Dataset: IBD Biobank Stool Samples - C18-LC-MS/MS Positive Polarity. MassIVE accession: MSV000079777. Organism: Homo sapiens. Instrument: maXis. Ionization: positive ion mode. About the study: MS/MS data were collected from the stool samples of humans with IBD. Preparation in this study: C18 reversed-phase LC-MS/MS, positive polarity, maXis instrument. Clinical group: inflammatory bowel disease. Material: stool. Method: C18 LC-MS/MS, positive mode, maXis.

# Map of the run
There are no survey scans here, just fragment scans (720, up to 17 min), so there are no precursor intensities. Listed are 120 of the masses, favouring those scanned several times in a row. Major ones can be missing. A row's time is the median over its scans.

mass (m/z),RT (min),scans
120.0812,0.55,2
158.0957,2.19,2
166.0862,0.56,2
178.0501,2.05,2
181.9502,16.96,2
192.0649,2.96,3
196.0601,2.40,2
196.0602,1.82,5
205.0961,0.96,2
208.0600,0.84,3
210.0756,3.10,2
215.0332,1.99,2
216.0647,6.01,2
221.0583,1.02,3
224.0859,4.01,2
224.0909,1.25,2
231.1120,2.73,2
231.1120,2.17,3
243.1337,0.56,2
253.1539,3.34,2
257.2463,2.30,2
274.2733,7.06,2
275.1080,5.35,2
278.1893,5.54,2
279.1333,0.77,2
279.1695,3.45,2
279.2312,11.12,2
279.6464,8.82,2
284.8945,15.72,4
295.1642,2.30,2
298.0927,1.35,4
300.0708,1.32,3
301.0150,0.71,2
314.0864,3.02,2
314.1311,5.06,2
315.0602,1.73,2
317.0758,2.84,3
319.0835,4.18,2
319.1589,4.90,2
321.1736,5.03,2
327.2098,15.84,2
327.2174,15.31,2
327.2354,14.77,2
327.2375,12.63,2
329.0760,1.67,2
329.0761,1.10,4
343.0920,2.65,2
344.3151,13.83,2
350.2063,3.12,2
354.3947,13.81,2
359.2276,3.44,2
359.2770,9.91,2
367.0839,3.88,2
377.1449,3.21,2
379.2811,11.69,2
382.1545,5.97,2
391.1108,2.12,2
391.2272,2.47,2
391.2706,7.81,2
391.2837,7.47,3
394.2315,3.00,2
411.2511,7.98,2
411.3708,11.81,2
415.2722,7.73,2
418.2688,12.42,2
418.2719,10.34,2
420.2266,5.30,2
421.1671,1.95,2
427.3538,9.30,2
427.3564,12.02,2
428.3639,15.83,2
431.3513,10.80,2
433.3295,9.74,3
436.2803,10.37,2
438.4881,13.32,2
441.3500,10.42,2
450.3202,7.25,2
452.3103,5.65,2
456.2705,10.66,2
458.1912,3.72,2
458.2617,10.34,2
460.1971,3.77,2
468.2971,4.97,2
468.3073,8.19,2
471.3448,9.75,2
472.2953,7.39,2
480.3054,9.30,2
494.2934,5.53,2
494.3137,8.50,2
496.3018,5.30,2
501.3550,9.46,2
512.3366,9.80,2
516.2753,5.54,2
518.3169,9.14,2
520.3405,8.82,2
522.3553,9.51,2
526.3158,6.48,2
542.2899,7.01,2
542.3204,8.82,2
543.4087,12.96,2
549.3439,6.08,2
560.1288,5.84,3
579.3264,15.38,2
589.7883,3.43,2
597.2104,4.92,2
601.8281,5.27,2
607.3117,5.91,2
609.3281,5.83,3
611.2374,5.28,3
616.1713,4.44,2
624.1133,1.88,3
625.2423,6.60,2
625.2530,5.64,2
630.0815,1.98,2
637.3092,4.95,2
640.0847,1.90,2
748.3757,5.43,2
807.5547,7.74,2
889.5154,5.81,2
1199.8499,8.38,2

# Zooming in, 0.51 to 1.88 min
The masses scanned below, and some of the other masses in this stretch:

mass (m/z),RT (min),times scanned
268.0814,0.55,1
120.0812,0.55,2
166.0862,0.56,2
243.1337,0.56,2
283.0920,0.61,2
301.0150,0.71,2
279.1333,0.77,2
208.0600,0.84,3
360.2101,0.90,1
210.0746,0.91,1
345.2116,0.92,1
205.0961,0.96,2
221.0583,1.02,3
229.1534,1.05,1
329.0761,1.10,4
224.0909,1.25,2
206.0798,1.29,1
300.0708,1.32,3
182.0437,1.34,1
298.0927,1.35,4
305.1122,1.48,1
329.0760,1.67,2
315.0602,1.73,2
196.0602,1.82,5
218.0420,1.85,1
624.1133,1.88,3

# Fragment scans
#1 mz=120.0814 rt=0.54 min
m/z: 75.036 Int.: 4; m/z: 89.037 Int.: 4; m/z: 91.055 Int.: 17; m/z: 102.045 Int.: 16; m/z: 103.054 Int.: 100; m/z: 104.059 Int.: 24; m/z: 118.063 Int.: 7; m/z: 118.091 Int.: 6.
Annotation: Composition C8H10N+; not identified further. A better scan would help confirm this. Confidence 0.98.
Annotated peaks: 89.037: C7H5+ | 91.055: C7H7+ | 102.045: C8H6+• | 103.054: C8H7+

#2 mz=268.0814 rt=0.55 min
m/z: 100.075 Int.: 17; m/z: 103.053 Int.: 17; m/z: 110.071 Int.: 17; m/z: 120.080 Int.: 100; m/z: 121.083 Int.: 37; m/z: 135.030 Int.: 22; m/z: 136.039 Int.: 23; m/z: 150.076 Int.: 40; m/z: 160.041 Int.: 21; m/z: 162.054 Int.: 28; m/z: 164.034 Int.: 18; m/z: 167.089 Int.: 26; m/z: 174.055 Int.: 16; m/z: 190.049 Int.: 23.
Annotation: C12H14NO6+; most likely C12H13NO6 as [M+H]+. No structure assigned. Confidence 0.83.
Annotated peaks: 100.075: C5H10NO+ | 103.053: C8H7+ | 120.080: C8H10N+ | 135.030: C7H5NO2+• | 136.039: C7H6NO2+ | 162.054: C9H8NO2+ | 164.034: C8H6NO3+ | 174.055: C10H8NO2+ | 190.049: C10H8NO3+

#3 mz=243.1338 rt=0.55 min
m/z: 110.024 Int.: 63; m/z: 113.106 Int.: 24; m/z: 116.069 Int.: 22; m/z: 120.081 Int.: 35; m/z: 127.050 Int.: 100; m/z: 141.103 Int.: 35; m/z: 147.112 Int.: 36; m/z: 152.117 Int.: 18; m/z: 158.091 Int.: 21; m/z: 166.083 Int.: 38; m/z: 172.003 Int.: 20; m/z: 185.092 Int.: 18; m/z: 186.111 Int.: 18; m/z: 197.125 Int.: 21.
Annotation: Tentative composition C11H19N2O4+. A better scan would help confirm this.

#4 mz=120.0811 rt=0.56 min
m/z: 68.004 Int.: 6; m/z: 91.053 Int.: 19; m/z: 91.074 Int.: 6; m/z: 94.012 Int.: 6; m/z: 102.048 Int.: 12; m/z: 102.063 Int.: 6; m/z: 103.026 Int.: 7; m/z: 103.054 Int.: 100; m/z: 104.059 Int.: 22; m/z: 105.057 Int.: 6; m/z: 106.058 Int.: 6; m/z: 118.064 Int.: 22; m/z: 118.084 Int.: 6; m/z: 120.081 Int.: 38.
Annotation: Tentative composition C8H10N+. A better scan would help confirm this. Confidence 0.89.
Annotated peaks: 91.053: C7H7+ | 103.054: C8H7+ | 120.081: C8H10N+ (precursor)

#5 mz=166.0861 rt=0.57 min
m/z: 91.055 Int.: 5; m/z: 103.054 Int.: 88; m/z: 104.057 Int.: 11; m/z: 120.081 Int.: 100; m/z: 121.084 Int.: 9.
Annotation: Putatively Phenylalanine (C9H11NO2, [M+H]+): c1(CC(N)C(=O)O)ccccc1 Regioisomers cannot be ruled out by MS2.
Annotated peaks: 91.055: C7H7+ benzyl/tropylium | 103.054: C8H7+ | 120.081: C8H10N+ phenylalanine immonium

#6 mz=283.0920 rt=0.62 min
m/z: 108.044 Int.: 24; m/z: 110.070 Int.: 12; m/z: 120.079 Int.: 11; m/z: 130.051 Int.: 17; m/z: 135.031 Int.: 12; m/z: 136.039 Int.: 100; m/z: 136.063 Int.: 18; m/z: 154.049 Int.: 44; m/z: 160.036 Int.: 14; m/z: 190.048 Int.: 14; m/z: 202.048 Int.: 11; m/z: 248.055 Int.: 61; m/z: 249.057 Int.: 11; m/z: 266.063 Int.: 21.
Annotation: C12H15N2O6+; most likely C12H14N2O6 as [M+H]+. No structure assigned. Confidence 0.96. Class: Carboxylic acids and derivatives.
Annotated peaks: 108.044: C6H6NO+ | 130.051: C5H8NO3+ | 135.031: C7H5NO2+• | 136.039: C7H6NO2+ | 136.063: C7H8N2O+• | 154.049: C7H8NO3+ | 190.048: C10H8NO3+ | 202.048: C11H8NO3+ | 248.055: C12H10NO5+ | 266.063: C12H12NO6+

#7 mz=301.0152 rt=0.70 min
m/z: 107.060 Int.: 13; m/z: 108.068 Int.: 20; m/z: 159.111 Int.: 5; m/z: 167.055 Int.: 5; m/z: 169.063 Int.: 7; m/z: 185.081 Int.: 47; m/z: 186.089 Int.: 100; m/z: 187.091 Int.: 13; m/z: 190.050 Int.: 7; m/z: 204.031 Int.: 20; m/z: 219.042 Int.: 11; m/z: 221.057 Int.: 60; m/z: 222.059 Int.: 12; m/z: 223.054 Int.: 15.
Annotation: Mass differences fit SO3 to 221.057. Ranked ion formulas (unconfirmed): C10H10ClN4O3S+, score 0.16.

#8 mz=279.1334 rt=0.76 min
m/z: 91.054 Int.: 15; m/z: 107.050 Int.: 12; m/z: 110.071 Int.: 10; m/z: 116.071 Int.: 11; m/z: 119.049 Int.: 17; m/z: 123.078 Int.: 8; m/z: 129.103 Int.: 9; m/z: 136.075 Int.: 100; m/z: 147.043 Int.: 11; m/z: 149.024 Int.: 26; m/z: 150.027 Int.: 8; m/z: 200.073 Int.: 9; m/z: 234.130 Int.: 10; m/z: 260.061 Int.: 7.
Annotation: Tentative composition C14H19N2O4+. Confidence 0.57.
Annotated peaks: 91.054: C7H7+ | 116.071: C5H10NO2+ | 119.049: C8H7O+ | 136.075: C8H10NO+ | 147.043: C9H7O2+ | 149.024: C8H5O3+

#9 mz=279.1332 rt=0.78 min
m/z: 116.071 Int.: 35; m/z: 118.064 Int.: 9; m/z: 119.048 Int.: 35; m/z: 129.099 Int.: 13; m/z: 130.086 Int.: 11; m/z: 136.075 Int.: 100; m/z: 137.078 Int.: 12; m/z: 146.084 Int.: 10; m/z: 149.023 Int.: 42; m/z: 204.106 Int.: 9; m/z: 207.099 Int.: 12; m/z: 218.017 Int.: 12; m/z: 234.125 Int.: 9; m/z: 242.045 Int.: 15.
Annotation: C14H19N2O4+; most likely C14H18N2O4 as [M+H]+. No structure assigned. Confidence 0.77. Class: Carboxylic acids and derivatives.
Annotated peaks: 116.071: C5H10NO2+ | 118.064: C8H8N+ | 119.048: C8H7O+ | 130.086: C6H12NO2+ | 136.075: C8H10NO+ | 149.023: C8H5O3+

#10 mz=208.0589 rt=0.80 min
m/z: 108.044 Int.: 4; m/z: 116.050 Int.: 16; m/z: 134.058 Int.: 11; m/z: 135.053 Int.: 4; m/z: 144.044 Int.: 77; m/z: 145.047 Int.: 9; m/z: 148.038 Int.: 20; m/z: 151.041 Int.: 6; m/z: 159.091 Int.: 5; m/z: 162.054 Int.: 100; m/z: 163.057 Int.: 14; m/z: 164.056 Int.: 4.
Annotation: C10H10NO4+; most likely C10H9NO4 as [M+H]+. No structure assigned. Confidence 0.95.
Annotated peaks: 108.044: C6H6NO+ | 116.050: C8H6N+ | 144.044: C9H6NO+ | 148.038: C8H6NO2+ | 162.054: C9H8NO2+
Ranked candidates for C10H9NO4 [M+H]+: 2-(7-hydroxy-2-oxo-1,3-dihydroindol-3-yl)acetic acid, O=C(O)CC1C(=O)Nc2c(O)cccc21, p=0.14 | 2-(6-hydroxy-2-oxo-1,3-dihydroindol-3-yl)acetic acid, O=C(O)CC1C(=O)Nc2cc(O)ccc21, p=0.05 | 2-(5-hydroxy-2-oxo-1,3-dihydroindol-3-yl)acetic acid, O=C(O)CC1C(=O)Nc2ccc(O)cc21 (in silico), p=0.03 | not listed, p=0.78

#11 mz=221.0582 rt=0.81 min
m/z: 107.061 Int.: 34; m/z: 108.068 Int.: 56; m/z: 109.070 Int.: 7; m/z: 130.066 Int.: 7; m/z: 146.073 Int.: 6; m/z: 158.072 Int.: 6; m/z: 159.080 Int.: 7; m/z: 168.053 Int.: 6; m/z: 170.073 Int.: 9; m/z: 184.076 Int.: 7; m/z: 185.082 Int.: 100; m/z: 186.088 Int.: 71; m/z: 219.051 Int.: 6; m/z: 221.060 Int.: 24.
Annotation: C10H10ClN4+; most likely C10H9ClN4 as [M+H]+. No structure assigned. A better scan would help confirm this. Confidence 0.75.
Annotated peaks: 107.061: C6H7N2+ | 108.068: C6H8N2+• | 158.072: C9H8N3+ | 185.082: C10H9N4+ | 221.060: C10H10ClN4+ (precursor)
Ranked candidates for C10H9ClN4 [M+H]+: 4-N-(6-chloropyridazin-3-yl)benzene-1,4-diamine, Nc1ccc(Nc2ccc(Cl)nn2)cc1, p=0.16 | not listed, p=0.84

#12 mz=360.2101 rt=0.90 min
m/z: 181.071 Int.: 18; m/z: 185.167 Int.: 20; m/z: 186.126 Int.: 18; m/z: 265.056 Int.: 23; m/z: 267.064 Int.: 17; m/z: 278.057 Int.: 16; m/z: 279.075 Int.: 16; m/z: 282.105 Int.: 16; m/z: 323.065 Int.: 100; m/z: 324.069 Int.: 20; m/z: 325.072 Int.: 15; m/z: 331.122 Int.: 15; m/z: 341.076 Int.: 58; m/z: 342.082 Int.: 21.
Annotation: Tentative composition C16H30N3O6+. The call may need more than this one scan. Some main peaks are unassigned, so the spectrum may be mixed.

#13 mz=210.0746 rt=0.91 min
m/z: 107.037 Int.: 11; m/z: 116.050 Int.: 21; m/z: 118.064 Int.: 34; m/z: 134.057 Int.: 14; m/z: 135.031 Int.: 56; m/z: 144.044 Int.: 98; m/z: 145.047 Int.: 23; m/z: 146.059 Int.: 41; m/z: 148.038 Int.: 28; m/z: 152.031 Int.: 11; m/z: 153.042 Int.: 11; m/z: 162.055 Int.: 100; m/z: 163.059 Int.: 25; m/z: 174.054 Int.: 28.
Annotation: C10H12NO4+; most likely C10H11NO4 as [M+H]+. No structure assigned. Confidence 0.76.
Annotated peaks: 107.037: C6H5NO+• | 116.050: C8H6N+ | 118.064: C8H8N+ | 135.031: C7H5NO2+• | 144.044: C9H6NO+ | 146.059: C9H8NO+ | 148.038: C8H6NO2+ | 153.042: C7H7NO3+• | 162.055: C9H8NO2+ | 174.054: C10H8NO2+

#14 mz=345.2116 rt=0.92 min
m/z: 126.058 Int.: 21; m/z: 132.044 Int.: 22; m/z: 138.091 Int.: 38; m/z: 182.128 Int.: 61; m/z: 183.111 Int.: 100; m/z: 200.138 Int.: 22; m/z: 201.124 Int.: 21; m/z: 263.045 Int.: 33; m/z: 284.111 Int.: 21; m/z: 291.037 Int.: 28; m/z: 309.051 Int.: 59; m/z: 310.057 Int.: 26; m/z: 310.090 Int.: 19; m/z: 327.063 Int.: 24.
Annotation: No annotation.

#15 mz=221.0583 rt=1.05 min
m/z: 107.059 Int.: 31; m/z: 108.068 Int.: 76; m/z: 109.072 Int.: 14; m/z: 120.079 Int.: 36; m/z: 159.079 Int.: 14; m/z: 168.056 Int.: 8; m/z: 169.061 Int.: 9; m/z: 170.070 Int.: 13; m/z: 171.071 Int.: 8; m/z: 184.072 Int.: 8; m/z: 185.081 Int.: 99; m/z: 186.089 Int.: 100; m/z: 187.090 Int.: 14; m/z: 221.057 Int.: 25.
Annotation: C10H10ClN4+; most likely C10H9ClN4 as [M+H]+. No structure assigned. Confidence 0.89.
Annotated peaks: 107.059: C6H7N2+ | 108.068: C6H8N2+• | 120.079: C8H10N+ | 159.079: C9H9N3+• | 170.070: C10H8N3+ | 185.081: C10H9N4+ | 186.089: C10H10N4+• | 221.057: C10H10ClN4+ (precursor)
Ranked candidates for C10H9ClN4 [M+H]+: 4-N-(6-chloropyridazin-3-yl)benzene-1,4-diamine, Nc1ccc(Nc2ccc(Cl)nn2)cc1, p=0.27 | 4-N-(5-chloropyrimidin-2-yl)benzene-1,4-diamine, Nc1ccc(Nc2ncc(Cl)cn2)cc1, p=0.04 | Nc1ccc(Nc2nccc(Cl)n2)cc1 (in silico), p=0.03 | not listed, p=0.66

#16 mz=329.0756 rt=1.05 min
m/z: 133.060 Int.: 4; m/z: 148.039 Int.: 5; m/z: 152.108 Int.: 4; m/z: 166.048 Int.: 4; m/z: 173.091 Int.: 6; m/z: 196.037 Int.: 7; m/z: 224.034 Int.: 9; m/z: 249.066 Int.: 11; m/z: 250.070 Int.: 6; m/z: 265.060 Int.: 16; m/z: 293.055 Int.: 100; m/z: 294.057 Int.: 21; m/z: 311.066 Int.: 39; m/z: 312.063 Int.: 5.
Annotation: C16H13N2O6+; most likely C16H12N2O6 as [M+H]+. No structure assigned. Confidence 0.94.
Annotated peaks: 148.039: C8H6NO2+ | 249.066: C15H9N2O2+ | 265.060: C15H9N2O3+ | 293.055: C16H9N2O4+ | 311.066: C16H11N2O5+
Ranked candidates for C16H12N2O6 [M+H]+: Actinocin, Cc1c2oc3c(C)ccc(C(=O)O)c3nc-2c(C(=O)O)c(N)c1=O, p=0.11 | not listed, p=0.89

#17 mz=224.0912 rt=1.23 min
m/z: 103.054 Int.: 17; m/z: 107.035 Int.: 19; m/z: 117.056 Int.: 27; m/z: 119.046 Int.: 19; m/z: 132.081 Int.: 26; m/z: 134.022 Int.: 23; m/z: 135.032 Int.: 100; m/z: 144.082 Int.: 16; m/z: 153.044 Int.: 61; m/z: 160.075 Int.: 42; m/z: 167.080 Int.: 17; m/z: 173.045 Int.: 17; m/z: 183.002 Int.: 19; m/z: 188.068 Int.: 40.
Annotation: C11H14NO4+; most likely C11H13NO4 as [M+H]+. No structure assigned.

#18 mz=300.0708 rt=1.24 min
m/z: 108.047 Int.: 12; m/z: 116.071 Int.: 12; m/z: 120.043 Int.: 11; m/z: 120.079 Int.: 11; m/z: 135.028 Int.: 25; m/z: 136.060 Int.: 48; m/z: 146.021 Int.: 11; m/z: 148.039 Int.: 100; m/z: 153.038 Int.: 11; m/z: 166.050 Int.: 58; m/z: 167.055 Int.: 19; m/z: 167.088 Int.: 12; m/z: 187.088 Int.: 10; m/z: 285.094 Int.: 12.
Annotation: Tentative composition C12H14NO8+. Confidence 0.70.
Annotated peaks: 116.071: C5H10NO2+ | 120.043: C7H6NO+ | 120.079: C8H10N+ | 135.028: C4H7O5+ | 136.060: C4H10NO4+ | 148.039: C8H6NO2+ | 153.038: C4H9O6+ | 166.050: C8H8NO3+

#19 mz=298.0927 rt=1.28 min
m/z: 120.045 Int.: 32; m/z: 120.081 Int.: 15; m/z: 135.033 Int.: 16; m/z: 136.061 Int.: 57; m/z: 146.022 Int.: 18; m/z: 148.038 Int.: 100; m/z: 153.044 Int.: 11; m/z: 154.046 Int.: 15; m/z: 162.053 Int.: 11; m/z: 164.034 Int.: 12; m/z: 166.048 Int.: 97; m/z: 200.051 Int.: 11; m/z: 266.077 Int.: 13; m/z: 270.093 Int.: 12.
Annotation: C13H16NO7+; most likely C13H15NO7 as [M+H]+. No structure assigned. A better scan would help confirm this. Confidence 0.77.
Annotated peaks: 120.045: C7H6NO+ | 120.081: C8H10N+ | 148.038: C8H6NO2+ | 164.034: C8H6NO3+

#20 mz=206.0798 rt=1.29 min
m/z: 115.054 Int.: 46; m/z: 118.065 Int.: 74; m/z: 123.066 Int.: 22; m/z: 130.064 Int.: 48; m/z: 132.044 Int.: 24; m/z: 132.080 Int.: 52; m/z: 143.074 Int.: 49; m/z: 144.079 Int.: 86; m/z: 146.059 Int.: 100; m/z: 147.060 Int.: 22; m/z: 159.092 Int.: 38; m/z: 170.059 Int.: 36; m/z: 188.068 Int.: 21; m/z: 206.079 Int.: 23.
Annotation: Tentatively Indolelactic acid, O=C(O)C(O)Cc1c[nH]c2ccccc12 (C11H11NO3, [M+H]+). Confidence 0.56.
Annotated peaks: 115.054: C9H7+ | 118.065: C8H8N+ | 130.064: C9H8N+ | 132.044: C8H6NO+ | 132.080: C9H10N+ | 143.074: C10H9N+• | 146.059: C9H8NO+ | 170.059: C11H8NO+ | 206.079: C11H12NO3+ (precursor)
Ranked candidates for C11H11NO3 [M+H]+: Indolelactic acid, O=C(O)C(O)Cc1c[nH]c2ccccc12, p=0.56 | not listed, p=0.44

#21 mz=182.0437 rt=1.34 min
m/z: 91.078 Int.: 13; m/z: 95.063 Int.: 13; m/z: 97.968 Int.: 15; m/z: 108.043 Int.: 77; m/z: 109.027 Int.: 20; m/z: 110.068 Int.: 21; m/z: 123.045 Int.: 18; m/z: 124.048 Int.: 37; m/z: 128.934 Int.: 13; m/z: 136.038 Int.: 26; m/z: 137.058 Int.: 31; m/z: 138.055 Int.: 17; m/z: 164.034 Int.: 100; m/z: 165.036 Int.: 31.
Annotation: Mass differences fit H2O to 164.034, CH2O2 to 136.038, C2H2O3 to 108.043. Small ions: 138.055 C7H8NO2+, 123.045 C7H7O2+.

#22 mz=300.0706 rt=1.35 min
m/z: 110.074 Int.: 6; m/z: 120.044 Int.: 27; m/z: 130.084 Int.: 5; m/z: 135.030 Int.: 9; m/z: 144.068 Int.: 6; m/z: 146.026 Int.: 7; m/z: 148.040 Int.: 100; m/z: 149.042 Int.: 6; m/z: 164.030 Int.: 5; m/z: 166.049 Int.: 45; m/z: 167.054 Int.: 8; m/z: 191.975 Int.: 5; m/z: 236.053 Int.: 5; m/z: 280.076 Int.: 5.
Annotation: C12H14NO8+; most likely C12H13NO8 as [M+H]+. No structure assigned. Confidence 0.87.
Annotated peaks: 120.044: C7H6NO+ | 148.040: C8H6NO2+ | 166.049: C8H8NO3+ | 191.975: C4H2NO8+ | 236.053: C11H10NO5+

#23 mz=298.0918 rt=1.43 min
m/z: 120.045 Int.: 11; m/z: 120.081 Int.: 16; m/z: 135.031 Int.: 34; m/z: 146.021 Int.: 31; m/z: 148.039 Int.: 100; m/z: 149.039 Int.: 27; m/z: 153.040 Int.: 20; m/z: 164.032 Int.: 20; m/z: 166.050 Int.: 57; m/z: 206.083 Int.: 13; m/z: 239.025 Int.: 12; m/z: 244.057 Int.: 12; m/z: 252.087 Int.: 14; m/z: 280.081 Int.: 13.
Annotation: C13H16NO7+; most likely C13H15NO7 as [M+H]+. No structure assigned. Confidence 0.92.
Annotated peaks: 120.045: C7H6NO+ | 120.081: C8H10N+ | 135.031: C7H5NO2+• | 148.039: C8H6NO2+ | 153.040: C7H7NO3+• | 244.057: C10H12O7+• | 252.087: C12H14NO5+ | 280.081: C13H14NO6+
Ranked candidates for C13H15NO7 [M+H]+: O=C(O)CCCC(Nc1cc(C(=O)O)ccc1O)C(=O)O, p=0.08 | O=C(O)CCCC(Nc1c(O)cccc1C(=O)O)C(=O)O, p=0.04 | not listed, p=0.88

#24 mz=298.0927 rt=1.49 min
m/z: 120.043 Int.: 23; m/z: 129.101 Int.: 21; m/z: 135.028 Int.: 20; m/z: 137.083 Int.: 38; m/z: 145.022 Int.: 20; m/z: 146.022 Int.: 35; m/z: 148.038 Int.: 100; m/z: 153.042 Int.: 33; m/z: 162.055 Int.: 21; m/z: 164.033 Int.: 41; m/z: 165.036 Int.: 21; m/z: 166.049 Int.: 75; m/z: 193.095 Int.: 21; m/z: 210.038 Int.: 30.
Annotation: Tentative composition C13H16NO7+. Confidence 0.69.
Annotated peaks: 120.043: C7H6NO+ | 135.028: C4H7O5+ | 137.083: C8H11NO+• | 148.038: C8H6NO2+ | 153.042: C7H7NO3+• | 162.055: C9H8NO2+ | 164.033: C8H6NO3+ | 166.049: C8H8NO3+ | 210.038: C9H8NO5+

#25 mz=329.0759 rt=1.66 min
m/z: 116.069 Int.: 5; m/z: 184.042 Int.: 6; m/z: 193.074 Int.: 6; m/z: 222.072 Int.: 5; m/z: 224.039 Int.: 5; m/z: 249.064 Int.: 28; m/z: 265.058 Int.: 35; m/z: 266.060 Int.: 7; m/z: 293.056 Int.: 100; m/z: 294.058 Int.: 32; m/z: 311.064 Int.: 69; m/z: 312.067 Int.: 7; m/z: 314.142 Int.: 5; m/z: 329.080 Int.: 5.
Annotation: C16H13N2O6+; most likely C16H12N2O6 as [M+H]+. No structure assigned. Confidence 0.94.
Annotated peaks: 193.074: C13H9N2+ | 249.064: C15H9N2O2+ | 265.058: C15H9N2O3+ | 293.056: C16H9N2O4+ | 311.064: C16H11N2O5+
Ranked candidates for C16H12N2O6 [M+H]+: Actinocin, Cc1c2oc3c(C)ccc(C(=O)O)c3nc-2c(C(=O)O)c(N)c1=O, p=0.11 | not listed, p=0.89

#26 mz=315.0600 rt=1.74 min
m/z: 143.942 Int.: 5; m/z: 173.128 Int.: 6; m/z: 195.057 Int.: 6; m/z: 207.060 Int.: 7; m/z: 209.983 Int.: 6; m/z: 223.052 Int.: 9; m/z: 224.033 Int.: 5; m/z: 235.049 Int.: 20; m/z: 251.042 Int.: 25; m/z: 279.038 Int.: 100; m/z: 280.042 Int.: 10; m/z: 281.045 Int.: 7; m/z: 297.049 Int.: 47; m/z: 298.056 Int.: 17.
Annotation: C15H11N2O6+; most likely C15H10N2O6 as [M+H]+. No structure assigned. Confidence 0.94.
Annotated peaks: 251.042: C11H9NO6+• | 297.049: C15H9N2O5+ | 298.056: C15H10N2O5+•

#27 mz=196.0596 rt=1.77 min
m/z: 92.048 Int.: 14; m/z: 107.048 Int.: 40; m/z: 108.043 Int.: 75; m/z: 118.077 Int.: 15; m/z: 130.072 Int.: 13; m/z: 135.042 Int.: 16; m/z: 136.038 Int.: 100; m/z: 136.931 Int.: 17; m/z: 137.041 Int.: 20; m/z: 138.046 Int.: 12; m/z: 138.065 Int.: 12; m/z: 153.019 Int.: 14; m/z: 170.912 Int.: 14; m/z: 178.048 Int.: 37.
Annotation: C9H10NO4+; most likely C9H9NO4 as [M+H]+. No structure assigned.

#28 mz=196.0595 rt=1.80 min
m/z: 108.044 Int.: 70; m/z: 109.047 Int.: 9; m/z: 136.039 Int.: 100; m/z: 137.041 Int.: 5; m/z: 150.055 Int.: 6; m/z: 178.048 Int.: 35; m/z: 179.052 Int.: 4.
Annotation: [M+H]+ of C9H9NO4. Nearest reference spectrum N-Acetyl Mesalazine, CC(=O)Nc1ccc(O)c(C(=O)O)c1; the fit is partial, so an isomer is as likely.
Annotated peaks: 108.044: C6H6NO+ | 136.039: C7H6NO2+ | 150.055: C8H8NO2+ | 178.048: C9H8NO3+

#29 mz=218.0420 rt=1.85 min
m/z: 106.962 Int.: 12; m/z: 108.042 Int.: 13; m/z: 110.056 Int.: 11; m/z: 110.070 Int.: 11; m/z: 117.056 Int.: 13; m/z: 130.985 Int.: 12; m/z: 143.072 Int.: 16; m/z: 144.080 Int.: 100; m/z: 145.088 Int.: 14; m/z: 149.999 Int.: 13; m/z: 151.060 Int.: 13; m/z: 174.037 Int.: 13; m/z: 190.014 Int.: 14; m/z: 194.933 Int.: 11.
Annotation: Comes out with scan 28, and together they fit one molecule, C9H9NO4, as [M+H]+ there and [M+Na]+ here. So this ion is probably C9H9NNaO4+.

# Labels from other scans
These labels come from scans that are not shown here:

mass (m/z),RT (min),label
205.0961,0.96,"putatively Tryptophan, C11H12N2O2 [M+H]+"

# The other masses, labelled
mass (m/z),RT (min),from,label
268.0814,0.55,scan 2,probably C12H13NO6 [M+H]+
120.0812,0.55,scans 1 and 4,probably C8H10N+
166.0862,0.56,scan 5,"putatively Phenylalanine, C9H11NO2 [M+H]+"
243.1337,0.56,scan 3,tentatively C11H19N2O4+
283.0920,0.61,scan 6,probably C12H14N2O6 [M+H]+
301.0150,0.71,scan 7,unlabelled
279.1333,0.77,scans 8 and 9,probably C14H18N2O4 [M+H]+
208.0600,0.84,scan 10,probably C10H9NO4 [M+H]+
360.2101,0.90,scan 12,tentatively C16H30N3O6+ (the spectrum may be mixed)
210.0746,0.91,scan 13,probably C10H11NO4 [M+H]+
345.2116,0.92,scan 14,unlabelled
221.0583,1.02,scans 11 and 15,probably C10H9ClN4 [M+H]+
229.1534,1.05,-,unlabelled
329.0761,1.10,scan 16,probably C16H12N2O6 [M+H]+
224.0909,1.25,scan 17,probably C11H13NO4 [M+H]+
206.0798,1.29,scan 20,"tentatively Indolelactic acid, C11H11NO3 [M+H]+"
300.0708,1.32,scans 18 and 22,probably C12H13NO8 [M+H]+
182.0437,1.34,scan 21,unlabelled
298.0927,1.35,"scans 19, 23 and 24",probably C13H15NO7 [M+H]+
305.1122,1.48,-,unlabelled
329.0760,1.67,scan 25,probably C16H12N2O6 [M+H]+
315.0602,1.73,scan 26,probably C15H10N2O6 [M+H]+
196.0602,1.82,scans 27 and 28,"tentatively N-Acetyl Mesalazine or an isomer, C9H9NO4 [M+H]+"
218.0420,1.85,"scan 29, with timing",probably [M+Na]+ of the molecule that gives 196.0602 (tentatively N-Acetyl Mesalazine or an isomer)
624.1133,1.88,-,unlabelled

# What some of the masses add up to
- At 1.82 min, 2 masses probably come from one molecule, tentatively N-Acetyl Mesalazine or an isomer (C9H9NO4): 196.0602 [M+H]+ and 218.0420 [M+Na]+.